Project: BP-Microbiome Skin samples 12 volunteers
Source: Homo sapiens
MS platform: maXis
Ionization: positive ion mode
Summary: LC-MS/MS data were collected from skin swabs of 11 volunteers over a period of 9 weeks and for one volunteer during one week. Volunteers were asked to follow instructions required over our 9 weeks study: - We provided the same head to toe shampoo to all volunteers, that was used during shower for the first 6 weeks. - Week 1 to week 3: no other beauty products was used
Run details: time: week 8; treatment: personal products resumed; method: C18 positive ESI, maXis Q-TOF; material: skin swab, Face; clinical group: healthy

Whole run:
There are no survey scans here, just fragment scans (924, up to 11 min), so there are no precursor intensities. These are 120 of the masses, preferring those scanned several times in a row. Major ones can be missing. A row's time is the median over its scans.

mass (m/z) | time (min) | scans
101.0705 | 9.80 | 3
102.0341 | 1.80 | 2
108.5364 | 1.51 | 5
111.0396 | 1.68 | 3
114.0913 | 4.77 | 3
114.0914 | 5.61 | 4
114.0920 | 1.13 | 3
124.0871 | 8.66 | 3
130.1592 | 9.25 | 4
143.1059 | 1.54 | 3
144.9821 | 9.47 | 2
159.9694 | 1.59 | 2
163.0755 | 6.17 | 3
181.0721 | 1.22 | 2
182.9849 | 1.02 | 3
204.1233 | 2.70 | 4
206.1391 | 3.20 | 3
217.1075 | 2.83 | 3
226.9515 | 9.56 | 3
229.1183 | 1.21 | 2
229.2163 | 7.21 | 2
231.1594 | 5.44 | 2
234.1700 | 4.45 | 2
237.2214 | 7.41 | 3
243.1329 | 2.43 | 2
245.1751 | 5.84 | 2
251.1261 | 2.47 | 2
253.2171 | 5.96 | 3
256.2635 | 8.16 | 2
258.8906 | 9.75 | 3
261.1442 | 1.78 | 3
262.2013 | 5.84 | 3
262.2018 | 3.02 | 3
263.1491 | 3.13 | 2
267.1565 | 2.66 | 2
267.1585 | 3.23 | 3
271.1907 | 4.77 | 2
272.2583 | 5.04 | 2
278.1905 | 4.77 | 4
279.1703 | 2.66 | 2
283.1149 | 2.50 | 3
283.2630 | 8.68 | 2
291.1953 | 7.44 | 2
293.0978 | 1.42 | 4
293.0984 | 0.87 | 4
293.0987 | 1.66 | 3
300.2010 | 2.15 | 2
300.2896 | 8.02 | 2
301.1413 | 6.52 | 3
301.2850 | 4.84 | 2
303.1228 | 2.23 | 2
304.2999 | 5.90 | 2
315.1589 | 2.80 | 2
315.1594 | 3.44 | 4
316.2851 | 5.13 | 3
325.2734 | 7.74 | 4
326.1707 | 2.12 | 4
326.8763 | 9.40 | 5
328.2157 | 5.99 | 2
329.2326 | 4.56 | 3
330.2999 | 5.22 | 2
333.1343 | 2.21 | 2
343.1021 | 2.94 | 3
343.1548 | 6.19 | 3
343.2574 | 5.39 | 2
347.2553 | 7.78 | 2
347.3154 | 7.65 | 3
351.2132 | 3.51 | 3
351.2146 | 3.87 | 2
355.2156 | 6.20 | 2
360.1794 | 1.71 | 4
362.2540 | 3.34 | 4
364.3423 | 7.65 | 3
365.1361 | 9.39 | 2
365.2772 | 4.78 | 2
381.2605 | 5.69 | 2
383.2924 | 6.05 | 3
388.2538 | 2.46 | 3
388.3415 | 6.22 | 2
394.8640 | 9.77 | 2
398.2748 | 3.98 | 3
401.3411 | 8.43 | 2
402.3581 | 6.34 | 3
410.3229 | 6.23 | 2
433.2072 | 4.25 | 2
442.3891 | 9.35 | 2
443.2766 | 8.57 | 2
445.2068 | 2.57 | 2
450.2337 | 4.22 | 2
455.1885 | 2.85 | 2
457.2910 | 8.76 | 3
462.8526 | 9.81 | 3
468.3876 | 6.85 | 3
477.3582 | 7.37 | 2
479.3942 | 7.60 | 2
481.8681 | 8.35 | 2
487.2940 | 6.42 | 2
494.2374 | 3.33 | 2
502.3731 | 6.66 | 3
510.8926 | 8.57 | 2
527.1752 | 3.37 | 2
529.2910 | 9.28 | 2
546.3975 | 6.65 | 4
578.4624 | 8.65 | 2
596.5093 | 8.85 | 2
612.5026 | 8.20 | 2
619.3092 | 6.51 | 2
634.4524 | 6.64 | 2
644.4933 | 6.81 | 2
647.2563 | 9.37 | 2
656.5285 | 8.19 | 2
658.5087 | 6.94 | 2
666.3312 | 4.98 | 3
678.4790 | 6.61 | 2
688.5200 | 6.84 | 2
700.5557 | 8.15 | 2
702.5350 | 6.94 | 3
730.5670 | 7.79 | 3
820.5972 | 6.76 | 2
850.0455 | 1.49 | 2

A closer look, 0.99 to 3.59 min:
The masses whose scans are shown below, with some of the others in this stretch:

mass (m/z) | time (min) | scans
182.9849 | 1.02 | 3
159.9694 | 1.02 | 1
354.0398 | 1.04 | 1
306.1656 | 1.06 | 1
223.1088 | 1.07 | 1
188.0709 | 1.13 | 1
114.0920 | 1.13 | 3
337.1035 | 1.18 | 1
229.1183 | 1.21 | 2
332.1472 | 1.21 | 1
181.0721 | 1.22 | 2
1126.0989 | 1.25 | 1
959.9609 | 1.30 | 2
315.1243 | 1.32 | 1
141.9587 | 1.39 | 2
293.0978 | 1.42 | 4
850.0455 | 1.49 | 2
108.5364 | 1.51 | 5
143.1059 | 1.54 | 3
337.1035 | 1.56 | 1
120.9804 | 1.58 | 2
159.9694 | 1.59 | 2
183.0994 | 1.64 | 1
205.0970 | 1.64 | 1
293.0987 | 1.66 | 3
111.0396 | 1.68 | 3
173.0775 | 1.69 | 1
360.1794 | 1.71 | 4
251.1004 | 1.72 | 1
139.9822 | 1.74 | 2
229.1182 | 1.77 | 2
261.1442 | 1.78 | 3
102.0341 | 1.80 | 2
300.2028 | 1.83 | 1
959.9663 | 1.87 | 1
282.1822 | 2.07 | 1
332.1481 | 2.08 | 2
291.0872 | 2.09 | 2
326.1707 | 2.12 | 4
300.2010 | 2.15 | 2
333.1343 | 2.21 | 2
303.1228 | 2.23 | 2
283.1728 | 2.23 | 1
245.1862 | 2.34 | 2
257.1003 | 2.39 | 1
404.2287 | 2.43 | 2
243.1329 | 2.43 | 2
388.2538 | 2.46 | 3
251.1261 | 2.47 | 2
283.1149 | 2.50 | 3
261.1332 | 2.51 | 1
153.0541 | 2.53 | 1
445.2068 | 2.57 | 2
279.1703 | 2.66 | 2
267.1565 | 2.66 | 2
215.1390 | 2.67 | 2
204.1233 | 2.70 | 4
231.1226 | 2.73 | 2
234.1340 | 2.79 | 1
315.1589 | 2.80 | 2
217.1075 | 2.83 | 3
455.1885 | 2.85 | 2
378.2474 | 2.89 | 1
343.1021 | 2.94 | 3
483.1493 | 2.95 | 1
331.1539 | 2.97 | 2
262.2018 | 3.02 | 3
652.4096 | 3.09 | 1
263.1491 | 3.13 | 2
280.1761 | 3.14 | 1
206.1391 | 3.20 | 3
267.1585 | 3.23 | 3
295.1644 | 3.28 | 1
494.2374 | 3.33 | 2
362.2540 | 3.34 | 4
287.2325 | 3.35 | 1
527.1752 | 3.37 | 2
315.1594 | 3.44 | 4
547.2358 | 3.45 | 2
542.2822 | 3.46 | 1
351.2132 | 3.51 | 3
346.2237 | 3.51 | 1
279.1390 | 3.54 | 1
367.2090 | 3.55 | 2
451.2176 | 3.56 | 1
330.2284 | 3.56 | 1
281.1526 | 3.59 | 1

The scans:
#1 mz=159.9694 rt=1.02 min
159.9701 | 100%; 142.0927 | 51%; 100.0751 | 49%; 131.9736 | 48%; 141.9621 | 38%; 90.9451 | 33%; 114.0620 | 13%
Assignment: Best ion formula, uncertain: C4H2NO4S+. A better scan would help confirm this.

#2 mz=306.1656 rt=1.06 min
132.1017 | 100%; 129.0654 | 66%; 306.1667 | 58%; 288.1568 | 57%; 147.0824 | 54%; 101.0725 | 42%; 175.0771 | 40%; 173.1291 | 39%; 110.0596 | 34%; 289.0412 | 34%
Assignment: Likely formula C12H23N3O6 ([M+H]+, ion C12H24N3O6+). Likely class: Polypeptides. A better scan would help confirm this.
Possible structures for C12H23N3O6 [M+H]+ (probability):
  0.28 Ser-Ser-Leu, CC(C)CC(NC(=O)C(CO)NC(=O)C(N)CO)C(=O)O
  0.09 Ser-Ser-Ile, CCC(C)C(NC(=O)C(CO)NC(=O)C(N)CO)C(=O)O
  0.63 something else
Fragment ions:
  m/z 110.0596 C6H8NO+ (loss of C6H16N2O5)
  m/z 129.0654 C5H9N2O2+ (loss of C7H15NO4)
  m/z 132.1017 C6H14NO2+ (loss of C6H10N2O4)
  m/z 173.1291 C8H17N2O2+ (loss of C4H7NO4)
  m/z 288.1568 C12H22N3O5+ (loss of H2O)
  m/z 306.1667 precursor

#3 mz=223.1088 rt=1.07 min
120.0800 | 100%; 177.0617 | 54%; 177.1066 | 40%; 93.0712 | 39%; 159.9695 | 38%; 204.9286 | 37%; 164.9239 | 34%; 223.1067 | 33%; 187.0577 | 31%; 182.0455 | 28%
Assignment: [M+H]+ of C11H14N2O3; a weak lead is Glycyl-phenylalanine, NCC(=O)NC(Cc1ccccc1)C(=O)O or something close to it.

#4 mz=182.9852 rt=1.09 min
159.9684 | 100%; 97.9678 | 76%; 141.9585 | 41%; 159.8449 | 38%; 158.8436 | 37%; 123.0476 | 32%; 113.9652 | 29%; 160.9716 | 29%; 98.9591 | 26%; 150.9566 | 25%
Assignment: Likely inorganic or metal-containing ion. A better scan would help confirm this.

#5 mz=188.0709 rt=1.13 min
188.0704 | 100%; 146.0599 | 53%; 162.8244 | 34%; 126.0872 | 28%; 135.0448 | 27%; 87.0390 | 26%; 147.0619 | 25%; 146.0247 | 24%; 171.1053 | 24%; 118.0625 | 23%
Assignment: The ion is C11H10NO2+. Much of the strong signal is not assigned to this ion.

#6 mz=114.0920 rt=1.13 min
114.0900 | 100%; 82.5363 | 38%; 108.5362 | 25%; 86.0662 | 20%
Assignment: Best ion formula, uncertain: C6H12NO+. A better scan would help confirm this.

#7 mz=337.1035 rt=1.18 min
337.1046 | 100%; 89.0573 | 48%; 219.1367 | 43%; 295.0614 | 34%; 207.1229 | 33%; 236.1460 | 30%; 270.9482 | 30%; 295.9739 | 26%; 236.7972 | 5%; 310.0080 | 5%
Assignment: Best ion formula, uncertain: C18H18NaO5+. This ion alone may not settle the call.

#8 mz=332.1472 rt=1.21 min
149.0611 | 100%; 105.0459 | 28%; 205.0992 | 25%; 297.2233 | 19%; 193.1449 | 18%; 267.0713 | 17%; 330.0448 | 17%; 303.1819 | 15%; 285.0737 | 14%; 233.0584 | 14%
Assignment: Best ion formula, uncertain: C18H22NO5+. A better scan would help confirm this.

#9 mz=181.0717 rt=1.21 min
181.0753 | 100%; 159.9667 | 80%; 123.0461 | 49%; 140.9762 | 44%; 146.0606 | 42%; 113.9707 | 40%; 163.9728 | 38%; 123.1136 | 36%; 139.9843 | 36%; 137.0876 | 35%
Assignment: Unassigned.

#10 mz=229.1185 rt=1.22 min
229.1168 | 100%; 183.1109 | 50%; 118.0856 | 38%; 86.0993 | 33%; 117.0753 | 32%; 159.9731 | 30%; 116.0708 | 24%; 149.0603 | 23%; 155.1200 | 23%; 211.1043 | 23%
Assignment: [M+H]+ of C10H16N2O4; a weak lead is Pyroglutamylvaline, CC(C)C(NC(=O)C1CCC(=O)N1)C(=O)O or something close to it.

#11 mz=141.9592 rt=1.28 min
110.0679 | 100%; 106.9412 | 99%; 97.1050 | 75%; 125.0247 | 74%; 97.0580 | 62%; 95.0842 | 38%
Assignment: Best ion formula, uncertain: C4NO3S+. This ion alone may not settle the call. Much of the strong signal is not assigned to this ion.

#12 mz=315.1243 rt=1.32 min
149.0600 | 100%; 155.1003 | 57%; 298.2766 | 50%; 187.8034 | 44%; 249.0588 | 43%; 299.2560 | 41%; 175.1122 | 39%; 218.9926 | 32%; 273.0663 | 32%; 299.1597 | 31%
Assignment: Best ion formula, uncertain: C18H19O5+. A better scan would help confirm this. Much of the strong signal is not assigned to this ion.

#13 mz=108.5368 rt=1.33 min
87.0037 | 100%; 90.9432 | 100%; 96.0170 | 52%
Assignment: Likely inorganic or metal-containing ion. A better scan would help confirm this.

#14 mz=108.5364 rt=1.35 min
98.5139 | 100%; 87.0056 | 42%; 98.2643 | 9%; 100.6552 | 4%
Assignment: Likely inorganic or metal-containing ion. A better scan would help confirm this.

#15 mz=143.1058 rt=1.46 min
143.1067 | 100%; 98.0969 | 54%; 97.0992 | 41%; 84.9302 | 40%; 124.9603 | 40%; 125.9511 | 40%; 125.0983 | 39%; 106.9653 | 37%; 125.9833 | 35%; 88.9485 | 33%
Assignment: The ion is C8H15O2+. A better scan would help confirm this.

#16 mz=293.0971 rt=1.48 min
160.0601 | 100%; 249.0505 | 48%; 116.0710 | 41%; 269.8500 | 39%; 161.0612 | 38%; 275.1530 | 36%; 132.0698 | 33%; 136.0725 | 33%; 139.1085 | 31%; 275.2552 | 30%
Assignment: Low-mass fragments fit 116.0710 C5H10NO2+.

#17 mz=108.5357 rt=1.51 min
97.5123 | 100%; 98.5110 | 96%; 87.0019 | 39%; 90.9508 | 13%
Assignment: Likely inorganic or metal-containing ion. A better scan would help confirm this.

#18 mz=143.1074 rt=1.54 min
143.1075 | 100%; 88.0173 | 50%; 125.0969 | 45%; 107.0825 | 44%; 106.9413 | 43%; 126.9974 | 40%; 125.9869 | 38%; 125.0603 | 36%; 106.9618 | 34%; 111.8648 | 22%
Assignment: Best ion formula, uncertain: C8H15O2+.

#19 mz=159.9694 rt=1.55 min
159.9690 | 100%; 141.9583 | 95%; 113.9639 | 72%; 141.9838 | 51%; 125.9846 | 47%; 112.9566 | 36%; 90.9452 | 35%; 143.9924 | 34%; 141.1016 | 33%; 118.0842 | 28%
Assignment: Best ion formula, uncertain: C4H2NO4S+. A better scan would help confirm this.

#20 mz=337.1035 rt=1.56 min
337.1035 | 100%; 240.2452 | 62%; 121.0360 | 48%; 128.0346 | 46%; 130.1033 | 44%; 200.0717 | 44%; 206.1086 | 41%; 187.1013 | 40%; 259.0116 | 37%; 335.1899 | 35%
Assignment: Best ion formula, uncertain: C18H18NaO5+. This ion alone may not settle the call. Much of the strong signal is not assigned to this ion.

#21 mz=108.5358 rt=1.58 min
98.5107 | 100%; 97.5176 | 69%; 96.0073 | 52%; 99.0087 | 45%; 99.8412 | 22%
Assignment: Likely inorganic or metal-containing ion. A better scan would help confirm this.

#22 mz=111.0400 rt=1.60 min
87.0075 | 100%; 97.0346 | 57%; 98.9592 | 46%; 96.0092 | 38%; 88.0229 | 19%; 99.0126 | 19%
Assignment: Not annotated.

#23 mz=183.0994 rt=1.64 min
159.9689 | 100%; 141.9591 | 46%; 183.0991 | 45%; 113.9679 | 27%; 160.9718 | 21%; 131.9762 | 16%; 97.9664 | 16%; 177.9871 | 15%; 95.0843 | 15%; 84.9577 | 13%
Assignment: Likely inorganic or metal-containing ion. A better scan would help confirm this.

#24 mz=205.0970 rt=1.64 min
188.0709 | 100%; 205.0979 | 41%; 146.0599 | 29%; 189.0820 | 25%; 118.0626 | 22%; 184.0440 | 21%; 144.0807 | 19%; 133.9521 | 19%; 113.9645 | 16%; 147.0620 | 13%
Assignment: Likely formula C11H12N2O2 ([M+H]+, ion C11H13N2O2+).

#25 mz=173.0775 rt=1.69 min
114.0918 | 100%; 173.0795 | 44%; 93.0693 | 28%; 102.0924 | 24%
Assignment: Best ion formula, uncertain: C6H14NaO4+. This ion alone may not settle the call. Much of the strong signal is not assigned to this ion.

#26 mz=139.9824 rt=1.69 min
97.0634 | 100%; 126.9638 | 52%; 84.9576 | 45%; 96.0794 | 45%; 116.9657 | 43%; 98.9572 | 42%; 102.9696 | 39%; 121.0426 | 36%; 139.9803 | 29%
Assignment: Likely inorganic or metal-containing ion. A better scan would help confirm this.

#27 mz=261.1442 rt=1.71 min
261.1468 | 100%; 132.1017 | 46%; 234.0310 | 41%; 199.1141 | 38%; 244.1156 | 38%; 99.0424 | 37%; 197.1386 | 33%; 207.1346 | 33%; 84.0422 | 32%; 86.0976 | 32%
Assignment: Best ion formula, uncertain: C11H21N2O5+.

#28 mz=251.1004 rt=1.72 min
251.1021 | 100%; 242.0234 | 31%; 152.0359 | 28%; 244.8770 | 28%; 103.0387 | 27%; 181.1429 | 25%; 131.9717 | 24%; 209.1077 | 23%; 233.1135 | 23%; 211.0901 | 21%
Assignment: Best ion formula, uncertain: C10H16N2NaO4+. This ion alone may not settle the call. Much of the strong signal is not assigned to this ion.

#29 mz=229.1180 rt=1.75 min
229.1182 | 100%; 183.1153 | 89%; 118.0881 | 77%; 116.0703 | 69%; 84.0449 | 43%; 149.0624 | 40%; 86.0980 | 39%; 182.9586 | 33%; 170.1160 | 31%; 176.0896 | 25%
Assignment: Best ion formula, uncertain: C10H17N2O4+.

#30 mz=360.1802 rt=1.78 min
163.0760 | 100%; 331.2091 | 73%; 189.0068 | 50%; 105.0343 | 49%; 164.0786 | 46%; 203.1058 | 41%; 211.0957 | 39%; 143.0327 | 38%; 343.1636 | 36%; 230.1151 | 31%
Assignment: Best ion formula, uncertain: C20H26NO5+. Much of the strong signal is not assigned to this ion.

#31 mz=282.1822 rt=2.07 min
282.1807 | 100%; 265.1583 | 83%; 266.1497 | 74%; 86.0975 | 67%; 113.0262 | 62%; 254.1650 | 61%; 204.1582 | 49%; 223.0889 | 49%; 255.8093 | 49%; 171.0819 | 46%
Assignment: Low-mass fragments fit 86.0975 C5H12N+. Formula candidates: C12H29NO4P+, score 0.11.

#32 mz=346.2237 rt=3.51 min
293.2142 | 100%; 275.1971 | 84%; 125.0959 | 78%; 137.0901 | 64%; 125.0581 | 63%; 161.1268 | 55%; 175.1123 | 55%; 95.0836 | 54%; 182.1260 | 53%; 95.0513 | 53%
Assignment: Best ion formula, uncertain: C17H32NO6+. This spectrum alone may not be enough to confirm it. Much of the strong signal is not assigned to this ion.

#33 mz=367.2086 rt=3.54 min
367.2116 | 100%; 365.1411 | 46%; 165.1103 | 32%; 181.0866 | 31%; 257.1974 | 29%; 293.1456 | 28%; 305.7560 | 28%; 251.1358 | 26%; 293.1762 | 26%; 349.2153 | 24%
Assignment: Best ion formula, uncertain: C16H27N6O4+. A better scan would help confirm this.

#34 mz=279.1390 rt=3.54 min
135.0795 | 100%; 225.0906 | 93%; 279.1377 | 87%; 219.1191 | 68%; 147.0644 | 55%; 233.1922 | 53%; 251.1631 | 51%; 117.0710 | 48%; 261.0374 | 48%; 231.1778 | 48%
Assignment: Best ion formula, uncertain: C19H19O2+. May be an in-source fragment. Much of the strong signal is not assigned to this ion.

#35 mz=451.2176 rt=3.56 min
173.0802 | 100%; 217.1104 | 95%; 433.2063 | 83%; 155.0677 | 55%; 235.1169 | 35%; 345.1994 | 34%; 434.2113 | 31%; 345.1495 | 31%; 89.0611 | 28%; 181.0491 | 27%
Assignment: The ion is C20H35O11+. A better scan would help confirm this. Much of the strong signal is not assigned to this ion.

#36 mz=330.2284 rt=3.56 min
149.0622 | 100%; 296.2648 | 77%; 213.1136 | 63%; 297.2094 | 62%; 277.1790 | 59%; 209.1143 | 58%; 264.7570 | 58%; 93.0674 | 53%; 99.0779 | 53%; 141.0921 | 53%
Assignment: Best ion formula, uncertain: C17H32NO5+. Much of the strong signal is not assigned to this ion.

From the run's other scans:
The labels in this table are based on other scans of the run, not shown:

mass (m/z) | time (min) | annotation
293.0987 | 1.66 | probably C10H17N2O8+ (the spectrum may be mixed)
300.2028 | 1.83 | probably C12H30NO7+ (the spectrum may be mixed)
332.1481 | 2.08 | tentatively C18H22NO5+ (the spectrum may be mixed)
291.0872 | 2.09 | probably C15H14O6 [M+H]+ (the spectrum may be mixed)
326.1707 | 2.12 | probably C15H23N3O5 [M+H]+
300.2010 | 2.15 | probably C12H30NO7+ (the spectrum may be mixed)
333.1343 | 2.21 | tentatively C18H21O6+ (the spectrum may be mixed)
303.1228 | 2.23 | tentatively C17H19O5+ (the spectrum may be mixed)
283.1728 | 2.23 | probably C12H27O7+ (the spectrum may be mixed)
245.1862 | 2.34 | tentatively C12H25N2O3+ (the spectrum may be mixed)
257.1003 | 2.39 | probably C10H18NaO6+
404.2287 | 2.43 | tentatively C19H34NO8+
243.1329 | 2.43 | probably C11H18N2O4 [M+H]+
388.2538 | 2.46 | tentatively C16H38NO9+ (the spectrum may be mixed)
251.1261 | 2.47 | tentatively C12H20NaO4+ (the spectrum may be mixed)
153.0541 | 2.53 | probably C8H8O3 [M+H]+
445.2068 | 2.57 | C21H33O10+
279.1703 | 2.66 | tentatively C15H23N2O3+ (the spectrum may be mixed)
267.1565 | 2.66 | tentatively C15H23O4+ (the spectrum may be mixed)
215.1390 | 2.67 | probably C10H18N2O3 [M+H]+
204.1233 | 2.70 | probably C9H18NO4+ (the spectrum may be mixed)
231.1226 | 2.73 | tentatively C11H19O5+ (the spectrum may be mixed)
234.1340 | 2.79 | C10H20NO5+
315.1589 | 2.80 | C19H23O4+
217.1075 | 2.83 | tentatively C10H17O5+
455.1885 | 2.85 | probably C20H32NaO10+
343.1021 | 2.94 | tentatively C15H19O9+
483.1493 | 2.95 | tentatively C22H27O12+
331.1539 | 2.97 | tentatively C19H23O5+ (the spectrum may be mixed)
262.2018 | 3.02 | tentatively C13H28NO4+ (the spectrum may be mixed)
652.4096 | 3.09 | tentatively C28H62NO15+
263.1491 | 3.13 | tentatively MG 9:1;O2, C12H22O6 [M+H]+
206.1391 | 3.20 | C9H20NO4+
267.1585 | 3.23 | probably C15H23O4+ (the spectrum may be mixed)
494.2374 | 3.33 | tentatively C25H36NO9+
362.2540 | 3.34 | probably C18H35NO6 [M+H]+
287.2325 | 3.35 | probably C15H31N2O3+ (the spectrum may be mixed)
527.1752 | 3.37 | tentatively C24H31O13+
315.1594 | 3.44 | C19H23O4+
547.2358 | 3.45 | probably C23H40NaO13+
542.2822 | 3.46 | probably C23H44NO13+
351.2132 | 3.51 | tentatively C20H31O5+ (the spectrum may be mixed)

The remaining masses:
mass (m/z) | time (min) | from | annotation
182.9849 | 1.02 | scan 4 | probably an inorganic or metal-containing ion
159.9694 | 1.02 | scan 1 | tentatively C4H2NO4S+
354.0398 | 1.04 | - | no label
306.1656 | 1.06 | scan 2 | probably C12H23N3O6 [M+H]+
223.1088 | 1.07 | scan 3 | tentatively Glycyl-phenylalanine or an isomer, C11H14N2O3 [M+H]+
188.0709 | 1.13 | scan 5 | probably C11H10NO2+ (the spectrum may be mixed)
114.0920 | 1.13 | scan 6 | tentatively C6H12NO+
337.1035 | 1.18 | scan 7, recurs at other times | tentatively C18H18NaO5+ (perhaps background, or a peak's tail)
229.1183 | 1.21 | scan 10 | tentatively Pyroglutamylvaline or an isomer, C10H16N2O4 [M+H]+
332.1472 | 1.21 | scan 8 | tentatively C18H22NO5+
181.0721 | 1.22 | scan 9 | no label
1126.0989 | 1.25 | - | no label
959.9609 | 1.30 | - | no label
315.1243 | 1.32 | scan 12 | tentatively C18H19O5+ (the spectrum may be mixed)
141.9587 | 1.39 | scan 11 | tentatively C4NO3S+ (the spectrum may be mixed)
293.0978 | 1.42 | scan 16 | no label
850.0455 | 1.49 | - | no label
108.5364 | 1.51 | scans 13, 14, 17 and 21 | probably an inorganic or metal-containing ion
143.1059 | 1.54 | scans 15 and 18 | probably C8H15O2+
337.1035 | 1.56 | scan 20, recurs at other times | tentatively C18H18NaO5+ (the spectrum may be mixed) (perhaps background, or a peak's tail)
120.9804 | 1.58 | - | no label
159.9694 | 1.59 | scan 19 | tentatively C4H2NO4S+
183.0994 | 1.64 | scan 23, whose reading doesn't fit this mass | no label
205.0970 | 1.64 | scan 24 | probably C11H12N2O2 [M+H]+
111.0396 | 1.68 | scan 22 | no label
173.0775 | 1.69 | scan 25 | tentatively C6H14NaO4+ (the spectrum may be mixed)
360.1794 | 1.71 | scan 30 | tentatively C20H26NO5+ (the spectrum may be mixed)
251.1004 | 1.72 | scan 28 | tentatively C10H16N2NaO4+ (the spectrum may be mixed)
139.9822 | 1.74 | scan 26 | probably an inorganic or metal-containing ion
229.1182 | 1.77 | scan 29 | tentatively C10H17N2O4+
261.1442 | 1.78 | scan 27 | tentatively C11H21N2O5+
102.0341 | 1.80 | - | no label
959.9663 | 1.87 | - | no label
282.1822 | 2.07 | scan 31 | no label
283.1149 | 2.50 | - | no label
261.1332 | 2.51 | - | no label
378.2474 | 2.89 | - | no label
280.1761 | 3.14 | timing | probably [M+NH4]+ of the molecule that gives 263.1491 (tentatively MG 9:1;O2)
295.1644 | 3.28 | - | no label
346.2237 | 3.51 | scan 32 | tentatively C17H32NO6+ (the spectrum may be mixed)
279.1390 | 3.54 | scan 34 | tentatively C19H19O2+ (the spectrum may be mixed)
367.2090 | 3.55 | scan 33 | tentatively C16H27N6O4+
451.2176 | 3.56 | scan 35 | probably C20H35O11+ (the spectrum may be mixed)
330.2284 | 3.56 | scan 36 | tentatively C17H32NO5+ (the spectrum may be mixed)
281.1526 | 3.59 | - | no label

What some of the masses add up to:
- At 3.13 min, 2 masses probably come from one molecule, tentatively MG 9:1;O2 (C12H22O6): 263.1491 [M+H]+ and 280.1761 [M+NH4]+.